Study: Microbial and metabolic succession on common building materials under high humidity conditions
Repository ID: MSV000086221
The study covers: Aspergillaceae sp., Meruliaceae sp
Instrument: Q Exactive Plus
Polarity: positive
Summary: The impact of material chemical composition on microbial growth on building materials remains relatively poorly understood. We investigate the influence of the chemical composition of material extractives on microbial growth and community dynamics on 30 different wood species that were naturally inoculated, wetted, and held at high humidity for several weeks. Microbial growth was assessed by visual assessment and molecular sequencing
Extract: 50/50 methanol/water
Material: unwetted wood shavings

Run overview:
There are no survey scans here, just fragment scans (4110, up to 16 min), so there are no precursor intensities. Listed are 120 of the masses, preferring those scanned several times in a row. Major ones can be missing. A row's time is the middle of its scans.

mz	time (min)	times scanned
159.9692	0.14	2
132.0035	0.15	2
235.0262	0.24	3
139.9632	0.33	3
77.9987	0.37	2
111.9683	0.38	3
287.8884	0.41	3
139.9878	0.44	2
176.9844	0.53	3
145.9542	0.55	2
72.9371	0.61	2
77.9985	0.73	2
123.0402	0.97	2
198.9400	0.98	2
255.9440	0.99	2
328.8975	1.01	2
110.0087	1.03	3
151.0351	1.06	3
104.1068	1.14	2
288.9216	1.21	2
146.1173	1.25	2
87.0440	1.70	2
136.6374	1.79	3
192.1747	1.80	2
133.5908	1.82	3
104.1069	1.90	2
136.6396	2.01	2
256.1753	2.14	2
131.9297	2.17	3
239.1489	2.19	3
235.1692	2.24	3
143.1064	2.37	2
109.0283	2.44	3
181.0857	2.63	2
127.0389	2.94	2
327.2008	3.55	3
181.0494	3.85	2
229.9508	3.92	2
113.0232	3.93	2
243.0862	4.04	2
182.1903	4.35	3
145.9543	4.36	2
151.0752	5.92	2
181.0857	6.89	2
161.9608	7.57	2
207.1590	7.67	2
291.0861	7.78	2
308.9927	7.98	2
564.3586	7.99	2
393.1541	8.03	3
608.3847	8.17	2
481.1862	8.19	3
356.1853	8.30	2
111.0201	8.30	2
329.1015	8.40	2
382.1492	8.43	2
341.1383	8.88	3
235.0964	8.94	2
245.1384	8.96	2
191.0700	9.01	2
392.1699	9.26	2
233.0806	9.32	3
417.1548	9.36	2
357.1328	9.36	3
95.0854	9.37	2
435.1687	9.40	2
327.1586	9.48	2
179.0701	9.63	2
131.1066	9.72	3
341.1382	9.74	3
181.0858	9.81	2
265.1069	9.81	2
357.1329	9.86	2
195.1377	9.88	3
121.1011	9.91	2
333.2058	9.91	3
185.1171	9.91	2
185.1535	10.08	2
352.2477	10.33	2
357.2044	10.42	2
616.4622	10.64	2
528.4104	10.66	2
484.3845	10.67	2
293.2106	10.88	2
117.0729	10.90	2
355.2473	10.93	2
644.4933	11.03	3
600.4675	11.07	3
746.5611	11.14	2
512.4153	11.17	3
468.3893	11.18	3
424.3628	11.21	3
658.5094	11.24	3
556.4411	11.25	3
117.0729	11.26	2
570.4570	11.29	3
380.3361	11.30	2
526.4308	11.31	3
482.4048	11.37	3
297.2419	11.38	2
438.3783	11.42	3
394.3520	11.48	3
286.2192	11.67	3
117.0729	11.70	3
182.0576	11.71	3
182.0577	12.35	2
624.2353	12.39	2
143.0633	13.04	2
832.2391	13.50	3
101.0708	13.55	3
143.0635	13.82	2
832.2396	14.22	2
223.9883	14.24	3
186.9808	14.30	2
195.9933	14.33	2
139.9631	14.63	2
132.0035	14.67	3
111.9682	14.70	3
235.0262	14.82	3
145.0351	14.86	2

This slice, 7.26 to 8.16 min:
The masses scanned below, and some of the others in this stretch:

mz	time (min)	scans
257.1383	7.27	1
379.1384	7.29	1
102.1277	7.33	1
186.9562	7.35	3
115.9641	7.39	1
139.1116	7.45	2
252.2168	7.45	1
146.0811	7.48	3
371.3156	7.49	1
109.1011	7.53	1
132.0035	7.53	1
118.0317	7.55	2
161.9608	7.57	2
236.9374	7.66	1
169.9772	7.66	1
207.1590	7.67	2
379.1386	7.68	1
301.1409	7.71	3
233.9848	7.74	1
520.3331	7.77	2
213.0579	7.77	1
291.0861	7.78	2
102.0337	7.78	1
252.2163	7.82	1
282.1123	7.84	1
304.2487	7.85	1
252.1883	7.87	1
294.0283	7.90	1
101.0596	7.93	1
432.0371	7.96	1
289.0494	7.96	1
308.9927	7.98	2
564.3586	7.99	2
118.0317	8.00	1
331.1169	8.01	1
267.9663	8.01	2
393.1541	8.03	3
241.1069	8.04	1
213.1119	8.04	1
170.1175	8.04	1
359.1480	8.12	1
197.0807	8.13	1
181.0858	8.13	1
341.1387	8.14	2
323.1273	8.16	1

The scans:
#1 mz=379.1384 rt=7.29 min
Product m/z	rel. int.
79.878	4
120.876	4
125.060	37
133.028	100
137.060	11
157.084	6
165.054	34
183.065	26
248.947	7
Tentative formulas, best first: C19H23O8+, score 0.88. Under C19H23O8+: assigned product ions: 183.065 C9H11O4+, 165.054 C9H9O3+, 137.060 C8H9O2+, 133.028 C8H5O2+, 125.060 C7H9O2+.

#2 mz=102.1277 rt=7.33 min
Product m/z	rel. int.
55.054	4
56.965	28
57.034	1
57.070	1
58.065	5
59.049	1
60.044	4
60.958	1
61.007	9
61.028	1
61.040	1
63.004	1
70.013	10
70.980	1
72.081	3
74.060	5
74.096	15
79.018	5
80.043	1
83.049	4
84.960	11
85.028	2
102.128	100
Ion formula C6H16N+; adduct and structure open.

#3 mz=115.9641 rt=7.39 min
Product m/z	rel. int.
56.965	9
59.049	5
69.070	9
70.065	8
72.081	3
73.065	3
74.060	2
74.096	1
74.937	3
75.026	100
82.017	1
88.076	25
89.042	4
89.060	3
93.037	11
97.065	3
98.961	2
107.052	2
Not annotated.

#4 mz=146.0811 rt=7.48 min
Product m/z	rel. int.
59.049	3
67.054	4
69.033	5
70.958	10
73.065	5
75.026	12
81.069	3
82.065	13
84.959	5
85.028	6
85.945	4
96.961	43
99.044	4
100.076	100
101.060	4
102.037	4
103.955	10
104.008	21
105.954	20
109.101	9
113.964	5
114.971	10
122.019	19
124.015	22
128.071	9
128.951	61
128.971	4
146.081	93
Likely formula C6H11NO3 ([M+H]+, ion C6H12NO3+). Some main peaks are unassigned, so the spectrum may be mixed.

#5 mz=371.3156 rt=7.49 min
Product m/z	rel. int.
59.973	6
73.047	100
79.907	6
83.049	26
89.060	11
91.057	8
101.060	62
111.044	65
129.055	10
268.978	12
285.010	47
Reads as siloxane background ion.

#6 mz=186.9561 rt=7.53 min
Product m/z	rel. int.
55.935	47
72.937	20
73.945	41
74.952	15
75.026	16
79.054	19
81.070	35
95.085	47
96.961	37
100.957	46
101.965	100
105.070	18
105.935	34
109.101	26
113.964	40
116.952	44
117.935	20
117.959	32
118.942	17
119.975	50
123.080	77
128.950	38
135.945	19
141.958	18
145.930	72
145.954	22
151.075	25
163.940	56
Reads as inorganic or metal-containing ion.

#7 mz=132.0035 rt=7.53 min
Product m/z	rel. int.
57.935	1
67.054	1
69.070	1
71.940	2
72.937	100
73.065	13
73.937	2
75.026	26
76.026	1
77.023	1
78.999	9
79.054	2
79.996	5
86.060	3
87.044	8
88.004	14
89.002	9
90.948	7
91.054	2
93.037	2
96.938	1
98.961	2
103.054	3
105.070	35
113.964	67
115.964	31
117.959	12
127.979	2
Not annotated.

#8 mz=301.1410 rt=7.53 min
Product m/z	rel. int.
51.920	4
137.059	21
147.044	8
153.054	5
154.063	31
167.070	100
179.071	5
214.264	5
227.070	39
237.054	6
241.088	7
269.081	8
Ion formula probably C16H22NaO4+.
Assigned peaks:
  m/z 137.059 C8H9O2+ (loss of C8H13NaO2)
  m/z 147.044 C9H7O2+ (loss of C7H15NaO2)
  m/z 153.054 C8H9O3+ (loss of C8H13NaO)
  m/z 154.063 C8H10O3+•
  m/z 167.070 C9H11O3+ (loss of C7H11NaO)
  m/z 179.071 C10H11O3+ (loss of C6H11NaO)

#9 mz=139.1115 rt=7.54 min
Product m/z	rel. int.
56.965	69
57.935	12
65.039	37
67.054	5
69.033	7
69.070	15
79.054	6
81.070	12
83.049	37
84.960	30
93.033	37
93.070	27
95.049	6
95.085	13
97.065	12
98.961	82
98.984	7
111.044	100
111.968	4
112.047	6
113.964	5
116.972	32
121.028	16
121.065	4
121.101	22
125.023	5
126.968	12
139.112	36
Ion formula C9H15O+; adduct and structure open. Some main peaks are unassigned, so the spectrum may be mixed.

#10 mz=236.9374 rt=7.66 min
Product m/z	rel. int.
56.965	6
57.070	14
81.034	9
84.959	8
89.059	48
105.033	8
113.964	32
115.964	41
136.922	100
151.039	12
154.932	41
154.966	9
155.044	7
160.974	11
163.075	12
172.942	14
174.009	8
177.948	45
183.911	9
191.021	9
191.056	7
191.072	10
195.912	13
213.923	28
Reads as inorganic or metal-containing ion.

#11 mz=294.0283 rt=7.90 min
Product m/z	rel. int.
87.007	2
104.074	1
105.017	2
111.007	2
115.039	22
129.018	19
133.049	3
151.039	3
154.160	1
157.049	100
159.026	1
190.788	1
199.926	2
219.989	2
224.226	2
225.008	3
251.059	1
Tentative formulas, best first: C9H12NO8S+, score 0.56. If right, neutral C9H11NO8S, [M+H]+. Under C9H12NO8S+: peaks explained: 157.049 C7H9O4+, 129.018 C5H5O4+, 115.039 C5H7O3+.

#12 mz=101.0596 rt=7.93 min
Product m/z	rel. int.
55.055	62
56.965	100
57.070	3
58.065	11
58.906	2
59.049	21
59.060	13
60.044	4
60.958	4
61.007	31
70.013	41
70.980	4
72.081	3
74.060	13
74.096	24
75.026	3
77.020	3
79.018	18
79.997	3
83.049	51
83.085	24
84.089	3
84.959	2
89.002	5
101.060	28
Ion formula C5H9O2+; adduct and structure open. Possibly formed in the source. Some main peaks are unassigned, so the spectrum may be mixed.

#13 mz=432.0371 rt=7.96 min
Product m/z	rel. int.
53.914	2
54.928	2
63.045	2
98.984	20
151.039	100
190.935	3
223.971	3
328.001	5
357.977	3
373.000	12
Tentative formulas, best first: C17H17NNaO7P2+, score 0.08.

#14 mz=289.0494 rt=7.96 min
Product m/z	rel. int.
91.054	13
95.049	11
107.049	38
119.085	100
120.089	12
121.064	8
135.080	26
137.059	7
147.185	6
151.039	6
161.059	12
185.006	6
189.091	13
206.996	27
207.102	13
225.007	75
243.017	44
Low-mass fragments fit 107.049 C7H7O+, 91.054 C7H7+.

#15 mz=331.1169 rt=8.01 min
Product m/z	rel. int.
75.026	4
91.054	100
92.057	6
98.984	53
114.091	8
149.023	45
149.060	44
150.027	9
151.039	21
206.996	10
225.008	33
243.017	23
Likely formula C18H18O6 ([M+H]+, ion C18H19O6+).
Assigned peaks:
  m/z 91.054 C7H7+
  m/z 149.023 C8H5O3+ (loss of C10H14O3)
  m/z 149.060 C9H9O2+ (loss of C9H10O4)
  m/z 151.039 C8H7O3+ (loss of C10H12O3)

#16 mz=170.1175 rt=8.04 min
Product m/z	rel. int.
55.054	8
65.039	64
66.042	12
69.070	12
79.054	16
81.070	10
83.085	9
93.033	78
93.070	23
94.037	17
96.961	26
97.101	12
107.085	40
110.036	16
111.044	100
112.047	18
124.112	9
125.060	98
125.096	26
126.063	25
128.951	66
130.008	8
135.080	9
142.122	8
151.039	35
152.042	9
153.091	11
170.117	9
Likely formula C9H12O2 ([M+NH4]+, ion C9H16NO2+).
Assigned peaks:
  m/z 55.054 C4H7+ (loss of C5H9NO2)
  m/z 65.039 C5H5+ (loss of C4H11NO2)
  m/z 69.070 C5H9+ (loss of C4H7NO2)
  m/z 79.054 C6H7+ (loss of C3H9NO2)
  m/z 81.070 C6H9+ (loss of C3H7NO2)
  m/z 83.085 C6H11+ (loss of C3H5NO2)
  m/z 93.033 C6H5O+
  m/z 93.070 C7H9+ (loss of C2H7NO2)
  m/z 97.101 C7H13+ (loss of C2H3NO2)
  m/z 107.085 C8H11+ (loss of CH5NO2)
  m/z 110.036 C6H6O2+•
  m/z 111.044 C6H7O2+ (loss of C3H9N)
  m/z 125.060 C7H9O2+ (loss of C2H7N)
  m/z 125.096 C8H13O+ (loss of CH3NO)
  m/z 135.080 C9H11O+ (loss of H2O + NH3)
  m/z 153.091 C9H13O2+ (loss of NH3)
  m/z 170.117 precursor

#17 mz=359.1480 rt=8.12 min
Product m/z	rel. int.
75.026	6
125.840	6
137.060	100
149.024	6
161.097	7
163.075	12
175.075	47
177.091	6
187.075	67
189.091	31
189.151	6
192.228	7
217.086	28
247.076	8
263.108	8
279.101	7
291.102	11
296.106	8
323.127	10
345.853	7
Tentatively pinoresinol, COc1cc(C2OCC3C(c4ccc(O)c(OC)c4)OCC23)ccc1O or a related isomer (C20H22O6, [M+H]+).
Candidates for C20H22O6 [M+H]+, with the chance of each:
  23% pinoresinol, COc1cc(C2OCC3C(c4ccc(O)c(OC)c4)OCC23)ccc1O
  8% COc1cc(C2c3cc(O)c(OC)cc3CC3C(O)OCC23)ccc1O
  4% COc1ccc(C2OCC3C(c4ccc(OC)c(O)c4)OCC23)cc1O
  4% COc1ccc(C2OCC3C(c4ccc(O)c(OC)c4)OCC23)cc1O
  61% none of these
Assigned peaks:
  m/z 137.060 C8H9O2+
  m/z 149.024 C8H5O3+
  m/z 161.097 C11H13O+ (loss of C9H10O5)
  m/z 163.075 C10H11O2+ (loss of C10H12O4)
  m/z 175.075 C11H11O2+ (loss of C9H12O4)
  m/z 177.091 C11H13O2+ (loss of C9H10O4)
  m/z 187.075 C12H11O2+ (loss of C8H12O4)
  m/z 189.091 C12H13O2+ (loss of C8H10O4)
  m/z 217.086 C13H13O3+ (loss of C7H10O3)
  m/z 247.076 C17H11O2+
  m/z 279.101 C18H15O3+
  m/z 291.102 C19H15O3+
  m/z 323.127 C20H19O4+ (loss of 2 H2O)

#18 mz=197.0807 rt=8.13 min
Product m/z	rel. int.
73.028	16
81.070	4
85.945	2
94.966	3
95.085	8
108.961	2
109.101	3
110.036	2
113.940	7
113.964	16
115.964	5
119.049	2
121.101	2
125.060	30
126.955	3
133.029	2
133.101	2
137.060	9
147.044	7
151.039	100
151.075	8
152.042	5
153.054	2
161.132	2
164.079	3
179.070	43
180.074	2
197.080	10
Tentatively beta-Hydroxypropiovanillone, COc1cc(C(=O)CCO)ccc1O (C10H12O4, [M+H]+).
Candidates for C10H12O4 [M+H]+, with the chance of each:
  64% beta-Hydroxypropiovanillone, COc1cc(C(=O)CCO)ccc1O
  3% 2,4'-dihydroxy-3'-methoxypropiophenone, COc1cc(C(=O)C(C)O)ccc1O
  33% none of these
Assigned peaks:
  m/z 73.028 C3H5O2+ (loss of C7H8O2)
  m/z 81.070 C6H9+ (loss of C4H4O4)
  m/z 95.085 C7H11+ (loss of C3H2O4)
  m/z 125.060 C7H9O2+ (loss of C3H4O2)
  m/z 137.060 C8H9O2+ (loss of C2H4O2)
  m/z 147.044 C9H7O2+
  m/z 151.039 C8H7O3+ (loss of C2H6O)
  m/z 151.075 C9H11O2+ (loss of CH2O2)
  m/z 179.070 C10H11O3+ (loss of H2O)
  m/z 197.080 precursor

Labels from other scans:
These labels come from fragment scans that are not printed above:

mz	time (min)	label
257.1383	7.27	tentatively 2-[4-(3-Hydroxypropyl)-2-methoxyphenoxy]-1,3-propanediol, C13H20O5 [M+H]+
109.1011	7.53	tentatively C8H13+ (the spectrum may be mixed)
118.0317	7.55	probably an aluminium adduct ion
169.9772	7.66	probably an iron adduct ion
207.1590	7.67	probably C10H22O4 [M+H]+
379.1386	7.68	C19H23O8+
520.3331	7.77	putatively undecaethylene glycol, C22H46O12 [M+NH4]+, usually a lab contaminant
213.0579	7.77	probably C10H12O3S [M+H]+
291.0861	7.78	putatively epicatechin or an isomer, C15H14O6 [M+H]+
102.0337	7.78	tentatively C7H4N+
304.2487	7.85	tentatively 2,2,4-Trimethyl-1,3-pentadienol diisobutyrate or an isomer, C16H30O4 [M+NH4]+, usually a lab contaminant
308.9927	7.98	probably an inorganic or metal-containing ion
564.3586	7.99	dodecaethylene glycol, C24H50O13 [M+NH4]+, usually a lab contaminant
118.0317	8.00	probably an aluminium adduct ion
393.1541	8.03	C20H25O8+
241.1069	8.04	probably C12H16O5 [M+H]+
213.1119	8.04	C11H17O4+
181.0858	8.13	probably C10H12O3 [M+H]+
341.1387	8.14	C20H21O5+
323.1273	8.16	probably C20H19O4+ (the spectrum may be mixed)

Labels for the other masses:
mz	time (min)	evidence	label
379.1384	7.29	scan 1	not assigned
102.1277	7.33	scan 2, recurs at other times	probably C6H16N+ (perhaps background, or a peak's tail)
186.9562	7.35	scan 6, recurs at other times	probably an inorganic or metal-containing ion (perhaps background, or a peak's tail)
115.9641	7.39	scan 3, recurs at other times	not assigned (perhaps background, or a peak's tail)
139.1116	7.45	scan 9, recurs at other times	probably C9H15O+ (the spectrum may be mixed) (perhaps background, or a peak's tail)
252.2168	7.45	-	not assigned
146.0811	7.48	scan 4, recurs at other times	probably C6H11NO3 [M+H]+ (the spectrum may be mixed) (perhaps background, or a peak's tail)
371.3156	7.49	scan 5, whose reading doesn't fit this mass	not assigned
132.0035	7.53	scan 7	not assigned
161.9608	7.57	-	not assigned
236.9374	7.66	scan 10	probably an inorganic or metal-containing ion
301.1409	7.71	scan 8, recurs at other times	tentatively C16H22NaO4+ (perhaps background, or a peak's tail)
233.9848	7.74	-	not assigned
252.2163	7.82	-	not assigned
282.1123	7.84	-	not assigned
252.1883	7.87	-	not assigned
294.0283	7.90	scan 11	not assigned
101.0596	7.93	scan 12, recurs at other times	probably C5H9O2+ (the spectrum may be mixed) (perhaps background, or a peak's tail)
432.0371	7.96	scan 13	not assigned
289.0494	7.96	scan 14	not assigned
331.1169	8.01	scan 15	probably C18H18O6 [M+H]+
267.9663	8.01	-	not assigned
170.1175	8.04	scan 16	probably C9H12O2 [M+NH4]+
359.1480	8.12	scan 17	tentatively pinoresinol or an isomer, C20H22O6 [M+H]+
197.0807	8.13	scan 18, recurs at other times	tentatively beta-Hydroxypropiovanillone, C10H12O4 [M+H]+ (perhaps background, or a peak's tail)